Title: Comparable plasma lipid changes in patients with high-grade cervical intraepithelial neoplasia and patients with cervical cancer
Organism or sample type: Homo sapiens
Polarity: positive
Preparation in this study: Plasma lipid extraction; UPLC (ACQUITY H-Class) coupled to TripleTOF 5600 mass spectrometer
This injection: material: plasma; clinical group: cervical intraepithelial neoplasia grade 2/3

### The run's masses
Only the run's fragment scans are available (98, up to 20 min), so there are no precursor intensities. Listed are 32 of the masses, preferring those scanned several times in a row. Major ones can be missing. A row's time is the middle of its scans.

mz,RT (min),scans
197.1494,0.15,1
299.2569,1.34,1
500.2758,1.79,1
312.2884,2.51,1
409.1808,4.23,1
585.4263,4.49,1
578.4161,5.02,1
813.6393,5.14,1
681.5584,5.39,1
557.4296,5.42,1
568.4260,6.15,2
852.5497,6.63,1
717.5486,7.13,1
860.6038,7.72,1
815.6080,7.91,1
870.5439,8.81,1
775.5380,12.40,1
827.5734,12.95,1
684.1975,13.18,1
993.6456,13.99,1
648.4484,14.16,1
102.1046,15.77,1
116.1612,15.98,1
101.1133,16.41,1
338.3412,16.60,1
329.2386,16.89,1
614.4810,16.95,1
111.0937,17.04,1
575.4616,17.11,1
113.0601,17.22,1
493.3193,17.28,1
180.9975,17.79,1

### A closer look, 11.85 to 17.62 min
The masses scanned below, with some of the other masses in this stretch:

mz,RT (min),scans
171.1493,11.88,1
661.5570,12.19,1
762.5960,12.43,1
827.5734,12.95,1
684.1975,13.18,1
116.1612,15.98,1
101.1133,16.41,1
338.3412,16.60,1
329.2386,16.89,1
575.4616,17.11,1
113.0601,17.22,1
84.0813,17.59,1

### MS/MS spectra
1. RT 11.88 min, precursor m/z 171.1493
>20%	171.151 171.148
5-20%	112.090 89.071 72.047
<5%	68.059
Composition C9H19N2O+; not identified further. This scan alone may not settle the call.

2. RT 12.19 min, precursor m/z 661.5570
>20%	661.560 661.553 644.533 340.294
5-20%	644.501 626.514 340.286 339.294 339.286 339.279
Composition C41H74NO5+; not identified further. The selected precursor is its M+1 isotope peak. (p = 0.94)

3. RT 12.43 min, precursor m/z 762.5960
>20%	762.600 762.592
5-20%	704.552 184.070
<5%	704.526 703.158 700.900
Ion formula probably C42H85NO8P+. (p = 0.59).
Annotated peaks:
704.526 = C38H75NO8P+
704.552 = C39H79NO7P+
762.592 = C42H85NO8P+ (precursor)
762.600 = C42H85NO8P+ (precursor)

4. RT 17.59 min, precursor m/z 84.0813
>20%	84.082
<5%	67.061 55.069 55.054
Ion formula probably C5H10N+.

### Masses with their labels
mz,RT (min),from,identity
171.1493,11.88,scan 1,probably C9H19N2O+
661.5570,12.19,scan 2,perhaps an isotope peak of C41H74NO5+
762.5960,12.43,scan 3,tentatively C42H85NO8P+
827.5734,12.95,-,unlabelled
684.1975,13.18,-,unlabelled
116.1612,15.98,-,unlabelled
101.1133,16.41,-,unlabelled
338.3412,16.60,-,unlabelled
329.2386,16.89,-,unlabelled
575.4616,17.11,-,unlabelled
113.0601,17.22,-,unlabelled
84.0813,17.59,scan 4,tentatively C5H10N+